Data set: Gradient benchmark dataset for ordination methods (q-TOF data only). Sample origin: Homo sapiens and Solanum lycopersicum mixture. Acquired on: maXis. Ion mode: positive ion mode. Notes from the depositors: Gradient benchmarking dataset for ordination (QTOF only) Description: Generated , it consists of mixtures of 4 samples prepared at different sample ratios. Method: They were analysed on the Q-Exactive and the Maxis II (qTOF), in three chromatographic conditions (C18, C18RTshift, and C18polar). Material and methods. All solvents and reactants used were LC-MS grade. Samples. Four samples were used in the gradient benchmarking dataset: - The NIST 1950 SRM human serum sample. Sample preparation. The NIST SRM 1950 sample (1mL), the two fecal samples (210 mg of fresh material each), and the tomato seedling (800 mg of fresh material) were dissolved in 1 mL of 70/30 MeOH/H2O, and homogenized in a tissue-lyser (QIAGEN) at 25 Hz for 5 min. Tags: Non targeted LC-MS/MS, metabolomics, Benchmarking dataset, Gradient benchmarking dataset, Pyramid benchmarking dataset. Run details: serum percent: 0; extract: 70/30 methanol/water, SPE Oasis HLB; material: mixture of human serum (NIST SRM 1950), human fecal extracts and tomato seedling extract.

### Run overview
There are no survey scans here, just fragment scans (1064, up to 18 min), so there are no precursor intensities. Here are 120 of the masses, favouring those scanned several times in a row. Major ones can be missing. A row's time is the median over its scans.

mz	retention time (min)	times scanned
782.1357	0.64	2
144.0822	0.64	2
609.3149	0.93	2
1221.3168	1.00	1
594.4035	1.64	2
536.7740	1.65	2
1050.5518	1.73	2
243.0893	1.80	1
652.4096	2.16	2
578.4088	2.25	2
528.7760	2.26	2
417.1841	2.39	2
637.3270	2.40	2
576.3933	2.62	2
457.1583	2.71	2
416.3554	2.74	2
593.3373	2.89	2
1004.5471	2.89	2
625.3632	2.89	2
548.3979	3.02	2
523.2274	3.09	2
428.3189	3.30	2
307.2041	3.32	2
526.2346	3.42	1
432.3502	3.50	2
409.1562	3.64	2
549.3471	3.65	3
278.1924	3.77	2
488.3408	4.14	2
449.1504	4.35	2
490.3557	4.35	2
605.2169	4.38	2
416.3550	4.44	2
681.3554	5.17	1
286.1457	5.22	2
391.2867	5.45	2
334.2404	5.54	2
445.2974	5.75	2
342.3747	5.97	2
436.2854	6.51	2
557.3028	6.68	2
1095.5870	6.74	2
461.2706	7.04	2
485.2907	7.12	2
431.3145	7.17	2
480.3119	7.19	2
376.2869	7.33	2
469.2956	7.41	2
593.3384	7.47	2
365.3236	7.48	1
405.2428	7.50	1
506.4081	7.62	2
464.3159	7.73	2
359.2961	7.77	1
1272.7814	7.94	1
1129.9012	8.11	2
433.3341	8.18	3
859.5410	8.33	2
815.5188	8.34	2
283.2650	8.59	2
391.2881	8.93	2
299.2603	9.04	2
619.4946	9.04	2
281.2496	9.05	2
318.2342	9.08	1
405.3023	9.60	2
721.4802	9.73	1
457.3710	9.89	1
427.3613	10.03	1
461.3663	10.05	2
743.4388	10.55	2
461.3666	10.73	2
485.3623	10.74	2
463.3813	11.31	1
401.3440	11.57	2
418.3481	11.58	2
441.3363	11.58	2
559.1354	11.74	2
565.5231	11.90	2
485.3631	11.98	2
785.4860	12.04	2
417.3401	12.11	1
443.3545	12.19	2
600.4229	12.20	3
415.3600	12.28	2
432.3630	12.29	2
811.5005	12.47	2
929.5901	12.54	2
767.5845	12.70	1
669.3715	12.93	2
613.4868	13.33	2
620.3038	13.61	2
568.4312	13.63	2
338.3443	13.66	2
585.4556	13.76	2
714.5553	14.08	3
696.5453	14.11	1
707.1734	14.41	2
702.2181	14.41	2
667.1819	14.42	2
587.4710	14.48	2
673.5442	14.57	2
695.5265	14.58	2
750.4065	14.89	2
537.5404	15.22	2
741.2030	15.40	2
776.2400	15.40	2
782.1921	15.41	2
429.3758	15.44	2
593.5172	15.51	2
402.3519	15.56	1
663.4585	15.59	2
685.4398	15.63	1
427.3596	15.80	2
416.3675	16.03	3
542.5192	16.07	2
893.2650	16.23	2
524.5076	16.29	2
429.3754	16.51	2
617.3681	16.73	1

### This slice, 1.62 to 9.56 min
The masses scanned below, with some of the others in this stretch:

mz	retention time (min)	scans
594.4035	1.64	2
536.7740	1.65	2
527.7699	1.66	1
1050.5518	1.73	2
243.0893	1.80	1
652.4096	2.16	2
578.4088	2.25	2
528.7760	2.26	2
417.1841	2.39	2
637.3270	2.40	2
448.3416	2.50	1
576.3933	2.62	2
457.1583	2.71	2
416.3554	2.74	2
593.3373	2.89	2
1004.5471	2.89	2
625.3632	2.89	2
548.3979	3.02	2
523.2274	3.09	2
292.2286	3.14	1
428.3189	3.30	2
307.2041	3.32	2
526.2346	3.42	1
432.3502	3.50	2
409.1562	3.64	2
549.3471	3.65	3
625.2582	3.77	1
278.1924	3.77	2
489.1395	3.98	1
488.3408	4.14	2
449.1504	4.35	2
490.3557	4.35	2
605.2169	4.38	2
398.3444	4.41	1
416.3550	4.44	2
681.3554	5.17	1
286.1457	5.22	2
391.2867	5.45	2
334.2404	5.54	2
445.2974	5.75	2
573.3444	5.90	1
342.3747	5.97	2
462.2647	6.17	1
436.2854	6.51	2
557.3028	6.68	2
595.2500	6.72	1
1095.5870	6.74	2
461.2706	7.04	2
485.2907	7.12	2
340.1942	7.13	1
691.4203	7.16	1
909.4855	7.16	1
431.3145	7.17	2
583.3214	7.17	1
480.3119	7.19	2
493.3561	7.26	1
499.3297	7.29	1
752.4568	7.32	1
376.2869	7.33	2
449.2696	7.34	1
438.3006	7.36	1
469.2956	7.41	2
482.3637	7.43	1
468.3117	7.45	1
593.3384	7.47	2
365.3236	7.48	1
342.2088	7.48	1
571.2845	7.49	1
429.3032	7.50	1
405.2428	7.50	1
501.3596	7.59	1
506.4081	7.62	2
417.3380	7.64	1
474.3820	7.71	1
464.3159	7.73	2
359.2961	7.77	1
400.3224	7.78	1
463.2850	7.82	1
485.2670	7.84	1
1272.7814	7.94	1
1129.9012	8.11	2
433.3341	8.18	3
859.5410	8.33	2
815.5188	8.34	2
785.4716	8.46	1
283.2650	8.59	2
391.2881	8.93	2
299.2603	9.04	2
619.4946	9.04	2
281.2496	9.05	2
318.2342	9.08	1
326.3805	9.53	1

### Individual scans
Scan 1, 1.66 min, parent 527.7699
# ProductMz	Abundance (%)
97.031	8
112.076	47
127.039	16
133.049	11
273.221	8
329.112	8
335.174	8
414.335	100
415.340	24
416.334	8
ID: By mass alone: 127.039 C6H7O3+, 112.076 C6H10NO+.

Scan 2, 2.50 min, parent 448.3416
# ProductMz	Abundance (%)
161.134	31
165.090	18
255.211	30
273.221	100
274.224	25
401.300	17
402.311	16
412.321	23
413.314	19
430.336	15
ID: No confident match or formula.

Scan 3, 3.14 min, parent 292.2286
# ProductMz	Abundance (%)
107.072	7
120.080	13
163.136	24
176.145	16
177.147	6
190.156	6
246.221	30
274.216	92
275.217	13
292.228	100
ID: The ion is C18H30NO2+. This scan alone may not settle the call. Estimated probability 0.93.
Annotated peaks: 163.136 C11H17N+•; 246.221 C17H28N+ (loss of CH2O2); 274.216 C18H28NO+ (loss of H2O); 292.228 C18H30NO2+ precursor

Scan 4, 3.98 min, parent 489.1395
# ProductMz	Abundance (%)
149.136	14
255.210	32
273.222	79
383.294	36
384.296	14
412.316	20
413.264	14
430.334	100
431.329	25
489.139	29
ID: Unknown.

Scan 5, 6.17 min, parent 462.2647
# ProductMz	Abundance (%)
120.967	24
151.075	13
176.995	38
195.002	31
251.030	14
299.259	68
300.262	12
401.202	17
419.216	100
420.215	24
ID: Mass differences fit C3H6 to 420.215.

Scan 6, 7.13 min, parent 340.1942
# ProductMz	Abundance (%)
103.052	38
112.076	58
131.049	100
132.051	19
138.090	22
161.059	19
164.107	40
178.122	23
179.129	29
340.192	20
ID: Ion formula probably C21H26NO3+. This scan alone may not settle the call. Estimated probability 0.89.
Annotated peaks: 112.076 C6H10NO+; 131.049 C9H7O+; 164.107 C10H14NO+; 340.192 C21H26NO3+ precursor

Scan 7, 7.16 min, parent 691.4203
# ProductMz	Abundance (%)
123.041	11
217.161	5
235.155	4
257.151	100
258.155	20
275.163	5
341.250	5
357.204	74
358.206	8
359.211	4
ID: Ion formula probably C40H60NaO8+. Estimated probability 0.82.
Annotated peaks: 123.041 C5H8NaO2+; 235.155 C11H23O5+; 257.151 C15H22NaO2+; 275.163 C17H23O3+; 357.204 C20H30NaO4+

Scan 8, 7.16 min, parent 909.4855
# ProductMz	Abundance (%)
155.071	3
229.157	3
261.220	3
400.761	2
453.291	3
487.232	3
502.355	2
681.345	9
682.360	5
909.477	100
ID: By mass alone: 155.071 C8H11O3+.

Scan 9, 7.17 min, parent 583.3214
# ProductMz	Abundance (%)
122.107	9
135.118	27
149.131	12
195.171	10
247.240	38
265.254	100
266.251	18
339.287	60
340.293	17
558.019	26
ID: Unknown.

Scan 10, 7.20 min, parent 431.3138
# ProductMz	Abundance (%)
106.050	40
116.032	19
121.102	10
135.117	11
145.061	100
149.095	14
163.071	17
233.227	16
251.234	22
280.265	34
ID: [M+H]+ of C22H42N2O6; a weak lead is N-3-hydroxy-13-methyl-hexadecanoyl glycyl-serine, CC(C)CCCCCCCCCCCC(O)CC(=O)NCC(=O)NC(CO)C(=O)O or something close to it. Estimated probability 0.62.
Annotated peaks: 106.050 C3H8NO3+; 121.102 C9H13+; 135.117 C10H15+; 145.061 C5H9N2O3+; 163.071 C5H11N2O4+; 233.227 C17H29+; 280.265 C18H34NO+

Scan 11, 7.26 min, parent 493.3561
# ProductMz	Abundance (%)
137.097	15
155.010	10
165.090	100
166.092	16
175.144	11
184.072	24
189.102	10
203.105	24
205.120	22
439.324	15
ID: Ion formula probably C29H49O6+. Another ion of the same compound would help confirm this.

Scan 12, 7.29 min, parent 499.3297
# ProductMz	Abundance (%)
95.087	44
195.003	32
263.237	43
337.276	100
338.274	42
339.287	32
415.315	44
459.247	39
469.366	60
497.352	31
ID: Ion formula probably C27H47O8+.

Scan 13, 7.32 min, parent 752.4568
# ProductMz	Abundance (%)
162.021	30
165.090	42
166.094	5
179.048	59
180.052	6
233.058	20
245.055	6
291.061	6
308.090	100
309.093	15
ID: C39H66N3O9S+; most likely C39H65N3O9S as [M+H]+. No structure assigned. Estimated probability 0.81.
Annotated peaks: 245.055 C12H9N2O4+; 291.061 C13H11N2O6+; 308.090 C15H16O7+•

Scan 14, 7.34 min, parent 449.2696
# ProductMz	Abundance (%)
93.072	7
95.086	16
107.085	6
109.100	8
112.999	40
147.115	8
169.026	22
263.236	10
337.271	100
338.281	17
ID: The ion is C22H42O7P+. Estimated probability 0.99.
Annotated peaks: 95.086 C7H11+; 107.085 C8H11+; 112.999 CH6O4P+; 169.026 C4H10O5P+; 263.236 C18H31O+

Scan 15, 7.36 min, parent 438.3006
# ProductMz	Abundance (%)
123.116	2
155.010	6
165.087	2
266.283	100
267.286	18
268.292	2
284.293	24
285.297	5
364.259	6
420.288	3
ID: The ion is C21H45NO6P+.

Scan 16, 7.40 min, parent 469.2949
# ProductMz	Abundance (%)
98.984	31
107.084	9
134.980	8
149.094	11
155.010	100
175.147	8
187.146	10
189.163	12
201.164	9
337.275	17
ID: C22H46O8P+; most likely C22H45O8P as [M+H]+. No structure assigned. Estimated probability 0.70.
Annotated peaks: 98.984 H4O4P+; 155.010 C3H8O5P+; 201.164 C15H21+; 337.275 C21H37O3+

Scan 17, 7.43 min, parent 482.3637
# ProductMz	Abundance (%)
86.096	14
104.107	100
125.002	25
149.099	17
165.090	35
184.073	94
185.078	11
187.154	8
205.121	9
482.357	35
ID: Likely the lipid LPC O-16:0 (C24H52NO6P, [M+H]+). Estimated probability 0.73.
Annotated peaks: 86.096 C5H12N+; 104.107 C5H14NO+; 184.073 C5H15NO4P+; 482.357 C24H53NO6P+ precursor

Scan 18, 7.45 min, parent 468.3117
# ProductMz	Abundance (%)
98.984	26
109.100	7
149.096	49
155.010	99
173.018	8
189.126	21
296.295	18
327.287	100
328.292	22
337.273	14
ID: The ion is C22H47NO7P+. Estimated probability 0.98. Class: Glycerophospholipids. This scan alone may not settle the call.
Annotated peaks: 98.984 H4O4P+; 109.100 C8H13+; 149.096 C10H13O+; 155.010 C3H8O5P+; 296.295 C19H38NO+; 337.273 C21H37O3+

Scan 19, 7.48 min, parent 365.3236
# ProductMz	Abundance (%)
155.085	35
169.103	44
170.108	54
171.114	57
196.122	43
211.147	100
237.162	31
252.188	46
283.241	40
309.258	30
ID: Mass differences fit C4H8 to 309.258.

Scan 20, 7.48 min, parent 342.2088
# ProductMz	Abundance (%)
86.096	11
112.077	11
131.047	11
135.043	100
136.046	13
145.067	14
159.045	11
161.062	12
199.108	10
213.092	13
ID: The ion is C21H28NO3+. Much of the strong signal is not assigned to this ion.

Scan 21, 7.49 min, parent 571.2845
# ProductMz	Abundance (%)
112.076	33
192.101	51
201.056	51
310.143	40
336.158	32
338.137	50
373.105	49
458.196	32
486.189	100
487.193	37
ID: The ion is C34H39N2O6+. Estimated probability 0.98. Class: Benzodioxoles.
Annotated peaks: 112.076 C6H10NO+; 192.101 C11H14NO2+; 201.056 C12H9O3+; 310.143 C16H22O6+•; 336.158 C18H24O6+•; 458.196 C28H28NO5+

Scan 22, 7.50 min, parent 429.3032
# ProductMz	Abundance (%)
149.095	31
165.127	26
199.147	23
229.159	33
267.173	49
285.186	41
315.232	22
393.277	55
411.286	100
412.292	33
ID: Ion formula probably C27H41O4+. This scan alone may not settle the call.

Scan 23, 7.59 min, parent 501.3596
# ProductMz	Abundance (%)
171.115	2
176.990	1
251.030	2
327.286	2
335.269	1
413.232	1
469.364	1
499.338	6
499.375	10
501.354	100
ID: Ion formula probably C29H50NaO5+. Another ion of the same compound would help confirm this.

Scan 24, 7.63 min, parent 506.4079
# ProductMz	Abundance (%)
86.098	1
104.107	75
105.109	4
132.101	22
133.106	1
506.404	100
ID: Tentative formulas, best first: C27H56NO7+ 0.68. By mass alone: 104.107 C5H14NO+. Often a marker: 104.107 (choline); isomers are possible.

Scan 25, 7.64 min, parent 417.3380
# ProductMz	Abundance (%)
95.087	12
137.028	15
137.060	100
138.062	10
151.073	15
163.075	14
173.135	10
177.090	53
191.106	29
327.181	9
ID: The ion is C27H45O3+. This scan alone may not settle the call. Estimated probability 0.95.
Annotated peaks: 137.060 C8H9O2+; 163.075 C10H11O2+; 191.106 C12H15O2+

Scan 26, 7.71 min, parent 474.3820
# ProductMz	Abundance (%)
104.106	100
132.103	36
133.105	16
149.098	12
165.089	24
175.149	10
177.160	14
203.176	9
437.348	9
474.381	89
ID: Ion formula probably C26H52NO6+. This scan alone may not settle the call.

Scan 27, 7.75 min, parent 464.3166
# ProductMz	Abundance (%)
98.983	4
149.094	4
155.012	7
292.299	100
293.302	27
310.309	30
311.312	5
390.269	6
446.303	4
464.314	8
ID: A weak lead: LPE O-18:2, C23H46NO6P, [M+H]+. This scan alone may not settle the call. Estimated probability 0.69.
Annotated peaks: 292.299 C20H38N+; 446.303 C23H45NO5P+ (loss of H2O); 464.314 C23H47NO6P+ precursor

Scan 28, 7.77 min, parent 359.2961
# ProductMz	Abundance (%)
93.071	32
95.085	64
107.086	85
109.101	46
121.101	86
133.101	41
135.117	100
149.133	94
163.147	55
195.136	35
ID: [M+H-H2O]+ of C24H40O3; a weak lead is Lithocholic acid, CC(CCC(=O)O)C1CCC2C3CCC4CC(O)CCC4(C)C3CCC12C or something close to it. Estimated probability 0.54.
Annotated peaks: 93.071 C7H9+; 95.085 C7H11+; 107.086 C8H11+; 109.101 C8H13+; 121.101 C9H13+; 133.101 C10H13+; 135.117 C10H15+; 149.133 C11H17+
Ranked candidates for C24H40O3 [M+H-H2O]+: Lithocholic acid, CC(CCC(=O)O)C1CCC2C3CCC4CC(O)CCC4(C)C3CCC12C (48%); CC(CCC(=O)O)C1CCC2C3CCC4CCCC(O)C4(C)C3CCC12C (4%); CC(CCC1CCC2C3CCC4CC(O)CCC4(C)C3CCC12C)C(=O)O (3%); other (45%)

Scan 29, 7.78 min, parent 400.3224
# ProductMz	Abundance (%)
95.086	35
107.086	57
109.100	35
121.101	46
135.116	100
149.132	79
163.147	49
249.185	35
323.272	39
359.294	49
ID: The ion is C26H42NO2+. This scan alone may not settle the call. Estimated probability 0.92.
Annotated peaks: 95.086 C7H11+; 107.086 C8H11+; 121.101 C9H13+; 135.116 C10H15+; 149.132 C11H17+; 249.185 C16H25O2+; 359.294 C24H39O2+ (loss of C2H3N)

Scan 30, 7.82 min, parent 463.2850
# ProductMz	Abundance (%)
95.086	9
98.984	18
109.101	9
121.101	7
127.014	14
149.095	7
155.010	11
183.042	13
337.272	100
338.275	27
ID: Ion formula probably C23H44O7P+. Another ion of the same compound would help confirm this.

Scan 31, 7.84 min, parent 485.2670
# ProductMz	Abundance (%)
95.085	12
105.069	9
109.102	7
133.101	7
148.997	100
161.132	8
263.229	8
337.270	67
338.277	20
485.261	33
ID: [M+Na]+ of C23H43O7P; a weak lead is CCCCCC=CCC=CCCCCCCCC(=O)OCC(O)COP(=O)(O)OCC or something close to it. Estimated probability 0.52.
Annotated peaks: 95.085 C7H11+; 109.102 C8H13+; 133.101 C10H13+; 148.997 C2H7NaO4P+; 161.132 C12H17+; 337.270 C19H38NaO3+; 485.261 C23H43NaO7P+ precursor
Ranked candidates for C23H43O7P [M+Na]+: CCCCCC=CCC=CCCCCCCCC(=O)OCC(O)COP(=O)(O)OCC (18%); CCCCCC=CCC=CCCCCCCCC(=O)OCC(O)COP(=O)(OC)OC (in silico) (7%); other (75%)

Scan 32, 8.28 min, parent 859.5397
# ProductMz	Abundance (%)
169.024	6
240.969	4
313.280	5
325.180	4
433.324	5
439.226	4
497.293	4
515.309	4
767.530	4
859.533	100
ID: Ion formula probably C45H80O13P+.

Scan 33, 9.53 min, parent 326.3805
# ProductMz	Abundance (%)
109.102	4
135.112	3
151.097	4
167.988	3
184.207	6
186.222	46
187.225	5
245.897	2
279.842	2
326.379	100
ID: [M]+ of C22H48N; probably Didecyl-dimethylammonium, CCCCCCCCCC[N+](C)(C)CCCCCCCCCC or a near isomer. Estimated probability 0.80. Class: Organonitrogen compounds. This scan alone may not settle the call.
Annotated peaks: 184.207 C12H26N+; 186.222 C12H28N+; 326.379 C22H48N+ precursor
Ranked candidates for C22H48N [M]+: Didecyl-dimethylammonium, CCCCCCCCCC[N+](C)(C)CCCCCCCCCC (36%); other (64%)

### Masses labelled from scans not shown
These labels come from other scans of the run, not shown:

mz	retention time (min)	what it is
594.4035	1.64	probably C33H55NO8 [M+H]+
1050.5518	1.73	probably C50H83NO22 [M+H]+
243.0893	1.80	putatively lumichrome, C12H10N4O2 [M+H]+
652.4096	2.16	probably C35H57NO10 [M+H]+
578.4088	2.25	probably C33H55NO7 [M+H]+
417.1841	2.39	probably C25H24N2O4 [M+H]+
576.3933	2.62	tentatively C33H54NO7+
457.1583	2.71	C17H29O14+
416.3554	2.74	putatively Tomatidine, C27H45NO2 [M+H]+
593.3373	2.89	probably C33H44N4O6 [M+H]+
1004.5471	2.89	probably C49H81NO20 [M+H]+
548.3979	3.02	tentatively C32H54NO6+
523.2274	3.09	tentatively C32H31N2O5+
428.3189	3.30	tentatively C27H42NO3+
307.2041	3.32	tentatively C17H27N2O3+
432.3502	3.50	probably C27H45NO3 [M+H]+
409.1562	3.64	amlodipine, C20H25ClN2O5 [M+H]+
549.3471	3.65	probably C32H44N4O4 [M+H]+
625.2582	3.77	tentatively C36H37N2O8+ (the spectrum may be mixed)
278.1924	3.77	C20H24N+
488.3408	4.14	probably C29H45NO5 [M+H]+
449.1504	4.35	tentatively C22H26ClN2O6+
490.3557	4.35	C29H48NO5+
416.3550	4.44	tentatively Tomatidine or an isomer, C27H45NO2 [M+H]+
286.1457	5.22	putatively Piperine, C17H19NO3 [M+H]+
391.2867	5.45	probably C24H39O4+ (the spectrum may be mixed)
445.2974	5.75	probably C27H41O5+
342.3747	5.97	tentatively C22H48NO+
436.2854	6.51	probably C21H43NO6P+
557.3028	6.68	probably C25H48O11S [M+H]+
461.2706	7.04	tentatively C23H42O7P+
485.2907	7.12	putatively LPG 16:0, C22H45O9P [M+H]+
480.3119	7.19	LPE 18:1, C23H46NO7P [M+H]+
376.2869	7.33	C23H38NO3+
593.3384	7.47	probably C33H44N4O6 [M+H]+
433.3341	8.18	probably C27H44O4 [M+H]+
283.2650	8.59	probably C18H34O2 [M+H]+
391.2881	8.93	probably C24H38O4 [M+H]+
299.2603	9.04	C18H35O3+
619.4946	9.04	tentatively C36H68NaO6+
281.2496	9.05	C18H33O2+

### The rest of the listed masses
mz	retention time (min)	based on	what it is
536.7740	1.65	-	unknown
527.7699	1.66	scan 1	unknown
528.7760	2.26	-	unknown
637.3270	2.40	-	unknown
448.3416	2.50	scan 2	unknown
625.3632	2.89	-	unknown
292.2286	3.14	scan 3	probably C18H30NO2+
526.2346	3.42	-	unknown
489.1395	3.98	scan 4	unknown
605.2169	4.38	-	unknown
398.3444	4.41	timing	probably [M+H-H2O]+ of the molecule that gives 416.3550 (tentatively Tomatidine or an isomer)
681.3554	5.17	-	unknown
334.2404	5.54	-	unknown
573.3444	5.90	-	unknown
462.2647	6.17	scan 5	unknown
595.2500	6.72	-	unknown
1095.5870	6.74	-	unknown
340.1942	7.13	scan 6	tentatively C21H26NO3+
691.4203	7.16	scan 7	tentatively C40H60NaO8+
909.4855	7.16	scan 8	unknown
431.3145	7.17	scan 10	tentatively N-3-hydroxy-13-methyl-hexadecanoyl glycyl-serine or an isomer, C22H42N2O6 [M+H]+
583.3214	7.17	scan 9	unknown
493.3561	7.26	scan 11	tentatively C29H49O6+
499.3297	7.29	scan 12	tentatively C27H47O8+
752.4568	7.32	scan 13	probably C39H65N3O9S [M+H]+
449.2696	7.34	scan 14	C22H42O7P+
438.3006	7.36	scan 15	probably C21H45NO6P+
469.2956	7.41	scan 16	probably C22H45O8P [M+H]+
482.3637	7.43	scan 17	likely LPC O-16:0, C24H52NO6P [M+H]+
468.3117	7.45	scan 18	probably C22H47NO7P+
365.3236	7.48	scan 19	unknown
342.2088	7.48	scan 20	probably C21H28NO3+ (the spectrum may be mixed)
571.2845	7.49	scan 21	C34H39N2O6+
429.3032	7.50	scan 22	tentatively C27H41O4+
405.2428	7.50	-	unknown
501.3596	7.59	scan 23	tentatively C29H50NaO5+
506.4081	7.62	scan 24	unknown
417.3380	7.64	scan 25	probably C27H45O3+
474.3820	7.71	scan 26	tentatively C26H52NO6+
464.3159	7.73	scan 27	tentatively LPE O-18:2, C23H46NO6P [M+H]+
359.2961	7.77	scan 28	tentatively Lithocholic acid or an isomer, C24H40O3 [M+H-H2O]+
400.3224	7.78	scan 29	probably C26H42NO2+
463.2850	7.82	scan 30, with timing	probably [M+H]+ of the molecule that gives 485.2670 (tentatively CCCCCC=CCC=CCCCCCCCC(=O)OCC(O)COP(=O)(O)OCC or an isomer)
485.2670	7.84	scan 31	tentatively CCCCCC=CCC=CCCCCCCCC(=O)OCC(O)COP(=O)(O)OCC or an isomer, C23H43O7P [M+Na]+
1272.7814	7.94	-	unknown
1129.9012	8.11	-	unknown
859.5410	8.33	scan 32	tentatively C45H80O13P+
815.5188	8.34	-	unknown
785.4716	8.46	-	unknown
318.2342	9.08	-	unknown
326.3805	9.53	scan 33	likely Didecyl-dimethylammonium or an isomer, C22H48N [M]+, usually a lab contaminant

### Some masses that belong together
- At 4.44 min, 2 masses probably come from one molecule, tentatively Tomatidine or an isomer (C27H45NO2): 416.3550 [M+H]+ and 398.3444 [M+H-H2O]+.
- At 7.84 min, 2 masses probably come from one molecule, tentatively CCCCCC=CCC=CCCCCCCCC(=O)OCC(O)COP(=O)(O)OCC or an isomer (C23H43O7P): 485.2670 [M+Na]+ and 463.2850 [M+H]+.